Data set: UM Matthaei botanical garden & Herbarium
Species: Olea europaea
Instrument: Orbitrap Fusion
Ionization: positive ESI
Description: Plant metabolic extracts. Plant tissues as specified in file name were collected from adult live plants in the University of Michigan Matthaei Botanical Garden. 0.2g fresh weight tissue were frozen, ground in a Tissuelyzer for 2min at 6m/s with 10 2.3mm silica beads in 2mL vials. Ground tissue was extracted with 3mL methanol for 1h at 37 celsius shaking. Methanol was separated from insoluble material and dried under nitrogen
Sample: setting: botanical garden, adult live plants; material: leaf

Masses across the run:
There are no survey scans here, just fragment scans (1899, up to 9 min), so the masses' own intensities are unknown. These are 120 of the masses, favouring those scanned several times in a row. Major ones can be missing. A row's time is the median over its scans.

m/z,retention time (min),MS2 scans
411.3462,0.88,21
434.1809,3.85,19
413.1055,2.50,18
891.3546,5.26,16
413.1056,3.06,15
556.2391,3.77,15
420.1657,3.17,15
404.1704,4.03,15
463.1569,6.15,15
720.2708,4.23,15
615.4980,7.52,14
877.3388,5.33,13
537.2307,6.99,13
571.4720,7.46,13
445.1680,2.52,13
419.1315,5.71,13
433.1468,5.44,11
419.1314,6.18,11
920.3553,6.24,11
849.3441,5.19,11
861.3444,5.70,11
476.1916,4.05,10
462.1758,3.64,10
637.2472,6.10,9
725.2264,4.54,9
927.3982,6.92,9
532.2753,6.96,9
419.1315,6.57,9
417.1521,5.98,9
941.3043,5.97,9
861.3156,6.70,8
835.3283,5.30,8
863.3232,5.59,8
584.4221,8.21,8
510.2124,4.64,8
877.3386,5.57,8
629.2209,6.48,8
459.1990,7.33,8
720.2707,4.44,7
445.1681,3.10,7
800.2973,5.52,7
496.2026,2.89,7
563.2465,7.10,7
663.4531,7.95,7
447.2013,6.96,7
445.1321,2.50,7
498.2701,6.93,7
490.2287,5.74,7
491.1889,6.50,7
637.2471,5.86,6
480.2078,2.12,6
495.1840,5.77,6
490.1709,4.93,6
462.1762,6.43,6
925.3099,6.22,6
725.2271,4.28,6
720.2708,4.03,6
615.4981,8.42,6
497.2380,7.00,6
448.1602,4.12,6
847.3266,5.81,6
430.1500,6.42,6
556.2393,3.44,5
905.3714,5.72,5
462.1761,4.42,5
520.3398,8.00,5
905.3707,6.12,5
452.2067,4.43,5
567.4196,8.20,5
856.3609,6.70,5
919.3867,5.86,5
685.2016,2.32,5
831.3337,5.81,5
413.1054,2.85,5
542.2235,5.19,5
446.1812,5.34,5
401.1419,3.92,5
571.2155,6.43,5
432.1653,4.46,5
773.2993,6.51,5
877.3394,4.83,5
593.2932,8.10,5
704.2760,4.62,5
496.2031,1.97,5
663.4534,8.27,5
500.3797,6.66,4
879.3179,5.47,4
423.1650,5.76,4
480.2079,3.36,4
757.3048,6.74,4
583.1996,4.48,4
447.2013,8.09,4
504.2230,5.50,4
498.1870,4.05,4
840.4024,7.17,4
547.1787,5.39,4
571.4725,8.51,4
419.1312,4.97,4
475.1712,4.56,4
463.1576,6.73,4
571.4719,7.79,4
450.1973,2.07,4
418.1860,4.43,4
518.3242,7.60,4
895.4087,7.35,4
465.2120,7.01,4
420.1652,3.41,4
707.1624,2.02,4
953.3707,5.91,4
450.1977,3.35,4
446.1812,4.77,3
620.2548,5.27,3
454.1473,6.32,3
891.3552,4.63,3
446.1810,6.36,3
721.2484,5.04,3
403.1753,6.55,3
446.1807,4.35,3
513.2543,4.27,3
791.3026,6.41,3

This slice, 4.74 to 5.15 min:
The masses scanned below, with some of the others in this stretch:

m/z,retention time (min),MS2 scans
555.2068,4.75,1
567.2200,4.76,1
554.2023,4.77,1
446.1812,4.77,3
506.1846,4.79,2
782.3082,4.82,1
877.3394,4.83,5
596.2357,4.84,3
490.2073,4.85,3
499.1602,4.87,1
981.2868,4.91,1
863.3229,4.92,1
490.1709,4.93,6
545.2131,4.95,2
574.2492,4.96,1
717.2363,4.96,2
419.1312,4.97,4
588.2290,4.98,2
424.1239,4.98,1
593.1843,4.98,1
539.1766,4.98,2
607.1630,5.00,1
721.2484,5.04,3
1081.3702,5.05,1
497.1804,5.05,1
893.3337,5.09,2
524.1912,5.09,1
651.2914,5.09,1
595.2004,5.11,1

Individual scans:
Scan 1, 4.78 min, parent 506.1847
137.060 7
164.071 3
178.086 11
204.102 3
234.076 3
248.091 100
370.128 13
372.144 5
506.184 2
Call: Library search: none. Candidate ion formulas, none certain: C25H32NO8S+ 0.86. Assuming C25H32NO8S+: fragments: 372.144 C20H22NO6+, 370.128 C20H20NO6+, 248.091 C13H14NO4+, 178.086 C10H12NO2+.

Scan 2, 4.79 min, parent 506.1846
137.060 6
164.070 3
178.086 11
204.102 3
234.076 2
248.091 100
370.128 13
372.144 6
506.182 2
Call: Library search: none. Candidate ion formulas, none certain: C25H32NO8S+ 0.88. Assuming C25H32NO8S+: fragment formulas: 372.144 C20H22NO6+, 370.128 C20H20NO6+, 248.091 C13H14NO4+, 178.086 C10H12NO2+.

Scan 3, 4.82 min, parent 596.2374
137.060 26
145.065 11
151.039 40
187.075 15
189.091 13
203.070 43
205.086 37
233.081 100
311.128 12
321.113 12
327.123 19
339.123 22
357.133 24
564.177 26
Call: Tentative composition C27H40NaO13+. The selected precursor is its M+1 isotope peak. Estimated probability 0.53.

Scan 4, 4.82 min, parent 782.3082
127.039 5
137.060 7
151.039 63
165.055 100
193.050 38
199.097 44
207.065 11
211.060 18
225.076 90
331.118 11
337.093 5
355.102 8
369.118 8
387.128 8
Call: Likely formula C33H48O20 ([M+NH4]+, ion C33H52NO20+). Estimated probability 0.74.
Peak assignments: 387.128 C17H23O10+ | 369.118 C17H21O9+ | 355.102 C16H19O9+ | 331.118 C18H19O6+ | 225.076 C11H13O5+ | 211.060 C10H11O5+ | 207.065 C11H11O4+ | 199.097 C10H15O4+ | 193.050 C10H9O4+ | 165.055 C9H9O3+ | 151.039 C8H7O3+ | 127.039 C6H7O3+

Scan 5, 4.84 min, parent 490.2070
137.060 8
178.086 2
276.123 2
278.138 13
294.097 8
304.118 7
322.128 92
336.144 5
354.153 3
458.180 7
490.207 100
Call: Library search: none. Candidate ion formulas, none certain: C25H32NO9+ 0.90. Assuming C25H32NO9+: fragment formulas: 458.180 C24H28NO8+, 336.144 C17H22NO6+, 322.128 C16H20NO6+, 304.118 C16H18NO5+, 294.097 C14H16NO6+, 278.138 C15H20NO4+.

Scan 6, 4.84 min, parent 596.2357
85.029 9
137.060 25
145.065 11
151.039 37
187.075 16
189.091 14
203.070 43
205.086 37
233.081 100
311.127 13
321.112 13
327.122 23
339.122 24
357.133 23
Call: Putatively 8-Hydroxypinoresinol-acetat (C28H34O13, [M+NH4]+): COc1cc(C2OCC3(OC(C)=O)C(c4ccc(OC5OC(CO)C(O)C(O)C5O)c(OC)c4)OCC23)ccc1O Regioisomers cannot be ruled out by MS2.
Peak assignments: 357.133 C20H21O6+ | 339.122 C20H19O5+ | 327.122 C19H19O5+ | 321.112 C20H17O4+ | 311.127 C19H19O4+ | 233.081 C13H13O4+ | 205.086 C12H13O3+ | 203.070 C12H11O3+ | 189.091 C12H13O2+ | 187.075 C12H11O2+ | 151.039 C8H7O3+ | 145.065 C10H9O+ | 85.029 C4H5O2+

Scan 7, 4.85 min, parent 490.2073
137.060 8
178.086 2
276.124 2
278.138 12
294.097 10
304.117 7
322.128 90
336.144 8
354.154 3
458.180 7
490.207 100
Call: Precursor ion composition C25H32NO9+; no structure assigned.
Peak assignments: 490.207 C25H32NO9+ precursor | 458.180 C24H28NO8+ (loss of CH4O) | 336.144 C17H22NO6+ (loss of C8H10O3) | 322.128 C16H20NO6+ (loss of C9H12O3) | 304.117 C16H18NO5+ (loss of C9H14O4) | 294.097 C14H16NO6+ (loss of C11H16O3) | 278.138 C15H20NO4+

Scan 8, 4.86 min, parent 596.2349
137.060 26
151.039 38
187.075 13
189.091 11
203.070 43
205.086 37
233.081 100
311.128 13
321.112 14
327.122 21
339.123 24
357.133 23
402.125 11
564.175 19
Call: Level 3: C28H34O13 | [M+NH4]+ | 8-Hydroxypinoresinol-acetat or isomer | O=C(C)OC12COC(c3ccc(O)c(OC)c3)C1COC2c1ccc(OC2OC(CO)C(O)C(O)C2O)c(OC)c1.
Peak assignments: 357.133 C20H21O6+ | 339.123 C20H19O5+ | 327.122 C19H19O5+ | 321.112 C20H17O4+ | 311.128 C19H19O4+ | 233.081 C13H13O4+ | 205.086 C12H13O3+ | 203.070 C12H11O3+ | 189.091 C12H13O2+ | 187.075 C12H11O2+ | 151.039 C8H7O3+

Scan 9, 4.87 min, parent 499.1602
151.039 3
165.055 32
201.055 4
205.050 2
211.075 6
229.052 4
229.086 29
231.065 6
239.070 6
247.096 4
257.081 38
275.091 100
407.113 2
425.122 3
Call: Tentative composition C26H27O10+. Estimated probability 0.79.
Peak assignments: 275.091 C15H15O5+ | 257.081 C15H13O4+ | 239.070 C15H11O3+ | 231.065 C13H11O4+ | 229.086 C14H13O3+ | 211.075 C14H11O2+ | 201.055 C12H9O3+ | 165.055 C9H9O3+

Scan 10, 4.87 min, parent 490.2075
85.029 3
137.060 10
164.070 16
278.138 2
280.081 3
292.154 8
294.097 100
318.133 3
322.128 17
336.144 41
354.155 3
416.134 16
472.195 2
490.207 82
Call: Best formula C25H31NO9 as [M+H]+; not identified further.
Peak assignments: 490.207 C25H32NO9+ precursor | 416.134 C21H22NO8+ (loss of C4H10O) | 336.144 C17H22NO6+ (loss of C8H10O3) | 322.128 C16H20NO6+ (loss of C9H12O3) | 294.097 C14H16NO6+ (loss of C11H16O3) | 292.154 C16H22NO4+ (loss of C9H10O5) | 164.070 C9H10NO2+

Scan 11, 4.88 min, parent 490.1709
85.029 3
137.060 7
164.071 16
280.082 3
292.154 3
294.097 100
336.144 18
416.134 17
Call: Tentative composition C24H28NO10+. Estimated probability 0.50.
Peak assignments: 416.134 C21H22NO8+ (loss of C3H6O2) | 336.144 C17H22NO6+ (loss of C7H6O4) | 294.097 C14H16NO6+ (loss of C10H12O4) | 164.071 C9H10NO2+

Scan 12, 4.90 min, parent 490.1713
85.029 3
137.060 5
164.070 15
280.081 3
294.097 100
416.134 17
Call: Tentative composition C24H28NO10+. Estimated probability 0.50.
Peak assignments: 416.134 C21H22NO8+ (loss of C3H6O2) | 294.097 C14H16NO6+ (loss of C10H12O4) | 164.070 C9H10NO2+

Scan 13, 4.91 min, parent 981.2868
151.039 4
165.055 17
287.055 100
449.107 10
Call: Tentative composition C44H53O25+. Estimated probability 0.80. Class: Flavonoids.
Peak assignments: 449.107 C21H21O11+ | 287.055 C15H11O6+ | 165.055 C9H9O3+ | 151.039 C8H7O3+

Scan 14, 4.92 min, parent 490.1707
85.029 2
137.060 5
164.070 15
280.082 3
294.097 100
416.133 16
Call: Tentative composition C24H28NO10+. Estimated probability 0.50.
Peak assignments: 416.133 C21H22NO8+ (loss of C3H6O2) | 294.097 C14H16NO6+ (loss of C10H12O4) | 164.070 C9H10NO2+

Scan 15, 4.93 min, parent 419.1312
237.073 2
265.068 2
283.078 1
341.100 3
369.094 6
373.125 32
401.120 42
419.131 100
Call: Likely formula C19H24O9 ([M+Na]+, ion C19H24NaO9+). Estimated probability 0.88.
Structure candidates for C19H24O9 [M+Na]+, most likely first: CC=C(C=O)C(CC(=O)OCCc1ccc(O)c(O)c1)C(C(=O)OC)C(O)O, p=0.27 | not listed, p=0.73
Peak assignments: 419.131 C19H24NaO9+ precursor | 401.120 C19H22NaO8+ (loss of H2O) | 373.125 C18H22NaO7+ (loss of CH2O2) | 341.100 C17H18NaO6+ (loss of C2H6O3) | 265.068 C11H14NaO6+ (loss of C8H10O3)

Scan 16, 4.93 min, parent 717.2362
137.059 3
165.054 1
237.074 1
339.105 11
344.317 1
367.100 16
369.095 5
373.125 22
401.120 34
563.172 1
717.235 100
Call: Likely formula C33H42O16 ([M+Na]+, ion C33H42NaO16+). Estimated probability 0.94.
Peak assignments: 717.235 C33H42NaO16+ precursor | 401.120 C19H22NaO8+ | 373.125 C18H22NaO7+ | 369.095 C18H18NaO7+ | 367.100 C15H20NaO9+ | 339.105 C14H20NaO8+

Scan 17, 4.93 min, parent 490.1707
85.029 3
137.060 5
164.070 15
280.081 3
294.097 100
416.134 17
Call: Tentative composition C24H28NO10+. Estimated probability 0.50.
Peak assignments: 416.134 C21H22NO8+ (loss of C3H6O2) | 294.097 C14H16NO6+ (loss of C10H12O4) | 164.070 C9H10NO2+

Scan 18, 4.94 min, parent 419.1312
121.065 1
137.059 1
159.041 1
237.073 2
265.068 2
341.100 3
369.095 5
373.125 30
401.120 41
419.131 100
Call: Likely formula C19H24O9 ([M+Na]+, ion C19H24NaO9+). Estimated probability 0.88.
Structure candidates for C19H24O9 [M+Na]+, most likely first: CC=C(C=O)C(CC(=O)OCCc1ccc(O)c(O)c1)C(C(=O)OC)C(O)O, p=0.27 | not listed, p=0.73
Peak assignments: 419.131 C19H24NaO9+ precursor | 401.120 C19H22NaO8+ (loss of H2O) | 373.125 C18H22NaO7+ (loss of CH2O2) | 341.100 C17H18NaO6+ (loss of C2H6O3) | 265.068 C11H14NaO6+ (loss of C8H10O3) | 237.073 C10H14NaO5+ (loss of C9H10O4)

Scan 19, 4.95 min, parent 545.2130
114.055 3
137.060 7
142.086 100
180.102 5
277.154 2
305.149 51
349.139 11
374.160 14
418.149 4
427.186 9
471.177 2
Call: Likely formula C27H32N2O10 ([M+H]+, ion C27H33N2O10+). Estimated probability 0.82. Class: Carboxylic acids and derivatives.
Peak assignments: 427.186 C23H27N2O6+ (loss of C4H6O4) | 374.160 C20H24NO6+ (loss of C7H9NO4) | 349.139 C17H21N2O6+ (loss of C10H12O4) | 305.149 C16H21N2O4+ | 180.102 C10H14NO2+ | 142.086 C7H12NO2+

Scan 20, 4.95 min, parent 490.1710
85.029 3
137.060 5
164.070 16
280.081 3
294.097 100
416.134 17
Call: Tentative composition C24H28NO10+. Estimated probability 0.50.
Peak assignments: 416.134 C21H22NO8+ (loss of C3H6O2) | 294.097 C14H16NO6+ (loss of C10H12O4) | 164.070 C9H10NO2+

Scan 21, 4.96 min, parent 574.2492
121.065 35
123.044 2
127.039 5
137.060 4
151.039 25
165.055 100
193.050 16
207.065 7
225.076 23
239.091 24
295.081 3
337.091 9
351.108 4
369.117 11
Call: Tentative composition C26H40NO13+. Estimated probability 0.79.
Peak assignments: 369.117 C17H21O9+ | 351.108 C17H19O8+ | 337.091 C16H17O8+ | 239.091 C12H15O5+ | 225.076 C11H13O5+ | 207.065 C11H11O4+ | 193.050 C10H9O4+ | 165.055 C9H9O3+ | 151.039 C8H7O3+ | 127.039 C6H7O3+ | 121.065 C8H9O+

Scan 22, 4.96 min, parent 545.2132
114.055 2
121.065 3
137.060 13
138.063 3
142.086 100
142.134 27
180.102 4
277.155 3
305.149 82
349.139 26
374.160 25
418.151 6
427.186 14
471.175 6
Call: Likely formula C27H32N2O10 ([M+H]+, ion C27H33N2O10+). Estimated probability 0.82.
Peak assignments: 471.175 C24H27N2O8+ (loss of C3H6O2) | 427.186 C23H27N2O6+ (loss of C4H6O4) | 374.160 C20H24NO6+ (loss of C7H9NO4) | 349.139 C17H21N2O6+ (loss of C10H12O4) | 305.149 C16H21N2O4+ | 180.102 C10H14NO2+ | 142.086 C7H12NO2+

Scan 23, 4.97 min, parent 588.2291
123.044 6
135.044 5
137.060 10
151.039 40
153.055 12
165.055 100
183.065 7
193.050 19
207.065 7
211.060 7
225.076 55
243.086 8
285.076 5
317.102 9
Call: [M+NH4]+ of C26H34O14; a weak lead is 2''-Methoxy-(S)-oleuropein, CC=C1C(OC2OC(CO)C(O)C(O)C2O)OC=C(C(=O)OC)C1CC(=O)OCC(OC)c1ccc(O)c(O)c1 or something close to it. Estimated probability 0.52. Class: Prenol lipids.
Structure candidates for C26H34O14 [M+NH4]+, most likely first: 2''-Methoxy-(S)-oleuropein, CC=C1C(OC2OC(CO)C(O)C(O)C2O)OC=C(C(=O)OC)C1CC(=O)OCC(OC)c1ccc(O)c(O)c1, p=0.41 | not listed, p=0.59
Peak assignments: 317.102 C17H17O6+ | 285.076 C16H13O5+ | 243.086 C11H15O6+ | 225.076 C11H13O5+ | 211.060 C10H11O5+ | 207.065 C11H11O4+ | 193.050 C10H9O4+ | 183.065 C9H11O4+ | 165.055 C9H9O3+ | 153.055 C8H9O3+ | 151.039 C8H7O3+ | 135.044 C8H7O2+ | 123.044 C7H7O2+

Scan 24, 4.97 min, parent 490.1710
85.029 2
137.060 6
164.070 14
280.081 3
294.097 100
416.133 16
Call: Tentative composition C24H28NO10+. Estimated probability 0.50.
Peak assignments: 416.133 C21H22NO8+ (loss of C3H6O2) | 294.097 C14H16NO6+ (loss of C10H12O4) | 164.070 C9H10NO2+

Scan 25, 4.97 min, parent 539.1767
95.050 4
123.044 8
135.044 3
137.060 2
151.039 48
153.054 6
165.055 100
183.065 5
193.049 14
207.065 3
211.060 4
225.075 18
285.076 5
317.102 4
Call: The ion is C25H31O13+. Estimated probability 0.98.
Structure candidates, most likely first: CC=C1C2OC=C(C(=O)OC)C1CC(=O)OCC(c1ccc(O)c(O)c1)OCC1OC(O2)C(O)C(O)C1O as [M+H]+, p=0.13 | CC=C1C(OC2OC(CO)C(O)C(O)C2O)OC=C(C(=O)OC)C1CC(=O)OCC(O)c1ccc(O)c(O)c1 as [M+H-H2O]+, p=0.08 | CC=C1C(OC2OC(CO)C(O)C(O)C2O)OC=C(C(=O)OC)C1CC(=O)OC=Cc1ccc(O)c(O)c1 as [M+H]+ (in silico), p=0.06 | not listed, p=0.73
Peak assignments: 317.102 C17H17O6+ | 285.076 C16H13O5+ | 225.075 C11H13O5+ | 211.060 C10H11O5+ | 193.049 C10H9O4+ | 183.065 C9H11O4+ | 165.055 C9H9O3+ | 153.054 C8H9O3+ | 151.039 C8H7O3+ | 123.044 C7H7O2+ | 95.050 C6H7O+

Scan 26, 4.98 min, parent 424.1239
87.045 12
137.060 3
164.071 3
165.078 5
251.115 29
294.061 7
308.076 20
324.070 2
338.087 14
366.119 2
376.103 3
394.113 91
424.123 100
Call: Precursor ion composition C19H22NO10+; no structure assigned.
Peak assignments: 424.123 C19H22NO10+ precursor | 394.113 C18H20NO9+ (loss of CH2O) | 338.087 C15H16NO8+ (loss of C4H6O2) | 308.076 C14H14NO7+ (loss of C5H8O3) | 294.061 C13H12NO7+ (loss of C6H10O3) | 251.115 C13H17NO4+• | 87.045 C4H7O2+

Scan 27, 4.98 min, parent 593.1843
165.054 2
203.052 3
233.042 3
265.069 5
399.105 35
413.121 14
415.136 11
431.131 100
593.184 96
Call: Elutes with scan 23, and together they fit one molecule, C26H34O14, as [M+NH4]+ there and [M+Na]+ here. The ion is then C26H34NaO14+.
Structure candidates for C26H34O14 [M+Na]+, most likely first: 2''-Methoxy-(S)-oleuropein, CC=C1C(OC2OC(CO)C(O)C(O)C2O)OC=C(C(=O)OC)C1CC(=O)OCC(OC)c1ccc(O)c(O)c1, p=0.24 | not listed, p=0.76
Peak assignments: 593.184 C26H34NaO14+ precursor | 431.131 C20H24NaO9+ (loss of C6H10O5) | 415.136 C20H24NaO8+ (loss of C6H10O6) | 413.121 C20H22NaO8+ (loss of C6H12O6) | 399.105 C19H20NaO8+ (loss of C7H14O6) | 265.069 C11H14NaO6+

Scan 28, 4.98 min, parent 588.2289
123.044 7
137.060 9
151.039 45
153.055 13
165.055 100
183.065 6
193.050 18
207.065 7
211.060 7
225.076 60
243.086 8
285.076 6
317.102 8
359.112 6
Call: [M+NH4]+ of C26H34O14; a weak lead is 2''-Methoxy-(S)-oleuropein, CC=C1C(OC2OC(CO)C(O)C(O)C2O)OC=C(C(=O)OC)C1CC(=O)OCC(OC)c1ccc(O)c(O)c1 or something close to it. Estimated probability 0.52.
Structure candidates for C26H34O14 [M+NH4]+, most likely first: 2''-Methoxy-(S)-oleuropein, CC=C1C(OC2OC(CO)C(O)C(O)C2O)OC=C(C(=O)OC)C1CC(=O)OCC(OC)c1ccc(O)c(O)c1, p=0.41 | not listed, p=0.59
Peak assignments: 317.102 C17H17O6+ | 285.076 C16H13O5+ | 243.086 C11H15O6+ | 225.076 C11H13O5+ | 211.060 C10H11O5+ | 207.065 C11H11O4+ | 193.050 C10H9O4+ | 183.065 C9H11O4+ | 165.055 C9H9O3+ | 153.055 C8H9O3+ | 151.039 C8H7O3+ | 123.044 C7H7O2+

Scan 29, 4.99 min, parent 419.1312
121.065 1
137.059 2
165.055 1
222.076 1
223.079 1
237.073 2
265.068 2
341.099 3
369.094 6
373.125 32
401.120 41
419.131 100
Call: Likely formula C19H24O9 ([M+Na]+, ion C19H24NaO9+). Estimated probability 0.88.
Structure candidates for C19H24O9 [M+Na]+, most likely first: CC=C(C=O)C(CC(=O)OCCc1ccc(O)c(O)c1)C(C(=O)OC)C(O)O, p=0.27 | not listed, p=0.73
Peak assignments: 419.131 C19H24NaO9+ precursor | 401.120 C19H22NaO8+ (loss of H2O) | 373.125 C18H22NaO7+ (loss of CH2O2) | 341.099 C17H18NaO6+ (loss of C2H6O3) | 265.068 C11H14NaO6+ (loss of C8H10O3) | 237.073 C10H14NaO5+ (loss of C9H10O4)

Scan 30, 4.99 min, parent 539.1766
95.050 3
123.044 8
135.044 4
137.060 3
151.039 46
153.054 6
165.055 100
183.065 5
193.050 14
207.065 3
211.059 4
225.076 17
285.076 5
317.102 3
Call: The ion is C25H31O13+. Estimated probability 0.98. Class: Prenol lipids.
Structure candidates, most likely first: CC=C1C2OC=C(C(=O)OC)C1CC(=O)OCC(c1ccc(O)c(O)c1)OCC1OC(O2)C(O)C(O)C1O as [M+H]+, p=0.13 | CC=C1C(OC2OC(CO)C(O)C(O)C2O)OC=C(C(=O)OC)C1CC(=O)OCC(O)c1ccc(O)c(O)c1 as [M+H-H2O]+, p=0.08 | CC=C1C(OC2OC(CO)C(O)C(O)C2O)OC=C(C(=O)OC)C1CC(=O)OC=Cc1ccc(O)c(O)c1 as [M+H]+ (in silico), p=0.06 | not listed, p=0.73
Peak assignments: 285.076 C16H13O5+ | 225.076 C11H13O5+ | 211.059 C10H11O5+ | 193.050 C10H9O4+ | 183.065 C9H11O4+ | 165.055 C9H9O3+ | 153.054 C8H9O3+ | 151.039 C8H7O3+ | 135.044 C8H7O2+ | 123.044 C7H7O2+

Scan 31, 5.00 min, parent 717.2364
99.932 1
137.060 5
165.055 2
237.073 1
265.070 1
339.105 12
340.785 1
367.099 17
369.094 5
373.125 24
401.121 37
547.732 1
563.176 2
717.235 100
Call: Likely formula C33H42O16 ([M+Na]+, ion C33H42NaO16+). Estimated probability 0.94.
Peak assignments: 717.235 C33H42NaO16+ precursor | 563.176 C27H31O13+ (loss of C6H11NaO3) | 401.121 C19H22NaO8+ | 373.125 C18H22NaO7+ | 369.094 C18H18NaO7+ | 367.099 C15H20NaO9+ | 339.105 C14H20NaO8+ | 165.055 C9H9O3+

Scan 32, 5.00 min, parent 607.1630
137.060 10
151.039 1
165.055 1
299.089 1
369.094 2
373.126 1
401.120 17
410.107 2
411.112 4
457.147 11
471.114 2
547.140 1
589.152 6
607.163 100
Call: Tentative composition C26H32NaO15+. Estimated probability 0.81.
Peak assignments: 607.163 C26H32NaO15+ precursor | 589.152 C26H30NaO14+ (loss of H2O) | 471.114 C20H23O13+ (loss of C6H9NaO2) | 457.147 C22H26NaO9+ (loss of C4H6O6) | 411.112 C15H23O13+ (loss of C11H9NaO2) | 401.120 C19H22NaO8+ | 373.126 C18H22NaO7+ | 369.094 C18H18NaO7+ | 299.089 C15H16NaO5+ | 165.055 C9H9O3+ | 151.039 C8H7O3+

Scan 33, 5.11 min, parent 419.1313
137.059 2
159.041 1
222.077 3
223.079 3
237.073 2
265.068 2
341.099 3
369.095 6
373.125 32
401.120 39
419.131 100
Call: Likely formula C19H24O9 ([M+Na]+, ion C19H24NaO9+). Estimated probability 0.88.
Structure candidates for C19H24O9 [M+Na]+, most likely first: CC=C(C=O)C(CC(=O)OCCc1ccc(O)c(O)c1)C(C(=O)OC)C(O)O, p=0.27 | not listed, p=0.73
Peak assignments: 419.131 C19H24NaO9+ precursor | 401.120 C19H22NaO8+ (loss of H2O) | 373.125 C18H22NaO7+ (loss of CH2O2) | 341.099 C17H18NaO6+ (loss of C2H6O3) | 265.068 C11H14NaO6+ (loss of C8H10O3) | 237.073 C10H14NaO5+ (loss of C9H10O4)

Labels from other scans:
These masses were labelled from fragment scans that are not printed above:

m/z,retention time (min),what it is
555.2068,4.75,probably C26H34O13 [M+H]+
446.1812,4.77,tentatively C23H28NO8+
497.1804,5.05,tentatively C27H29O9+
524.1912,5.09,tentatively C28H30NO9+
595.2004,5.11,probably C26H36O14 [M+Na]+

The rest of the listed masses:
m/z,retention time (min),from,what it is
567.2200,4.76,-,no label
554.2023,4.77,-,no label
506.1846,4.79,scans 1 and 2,no label
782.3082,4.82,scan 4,probably C33H48O20 [M+NH4]+
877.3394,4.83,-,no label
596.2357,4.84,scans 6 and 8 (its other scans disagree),"putatively 8-Hydroxypinoresinol-acetat or an isomer, C28H34O13 [M+NH4]+"
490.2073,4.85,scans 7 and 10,probably C25H31NO9 [M+H]+
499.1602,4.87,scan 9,tentatively C26H27O10+
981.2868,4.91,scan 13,tentatively C44H53O25+
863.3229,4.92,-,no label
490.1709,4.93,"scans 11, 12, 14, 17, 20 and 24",tentatively C24H28NO10+
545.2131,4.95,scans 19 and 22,probably C27H32N2O10 [M+H]+
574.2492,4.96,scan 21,tentatively C26H40NO13+
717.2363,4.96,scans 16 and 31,probably C33H42O16 [M+Na]+
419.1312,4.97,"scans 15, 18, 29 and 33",probably C19H24O9 [M+Na]+
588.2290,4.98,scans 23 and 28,"tentatively 2''-Methoxy-(S)-oleuropein or an isomer, C26H34O14 [M+NH4]+"
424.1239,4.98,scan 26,C19H22NO10+
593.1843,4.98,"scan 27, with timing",probably [M+Na]+ of the molecule that gives 588.2290 (tentatively 2''-Methoxy-(S)-oleuropein or an isomer)
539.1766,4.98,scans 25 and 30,C25H31O13+
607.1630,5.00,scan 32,tentatively C26H32NaO15+
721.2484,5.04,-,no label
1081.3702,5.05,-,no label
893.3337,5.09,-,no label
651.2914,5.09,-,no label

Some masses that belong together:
- At 4.98 min, 2 masses probably come from one molecule, tentatively 2''-Methoxy-(S)-oleuropein or an isomer (C26H34O14): 588.2290 [M+NH4]+ and 593.1843 [M+Na]+.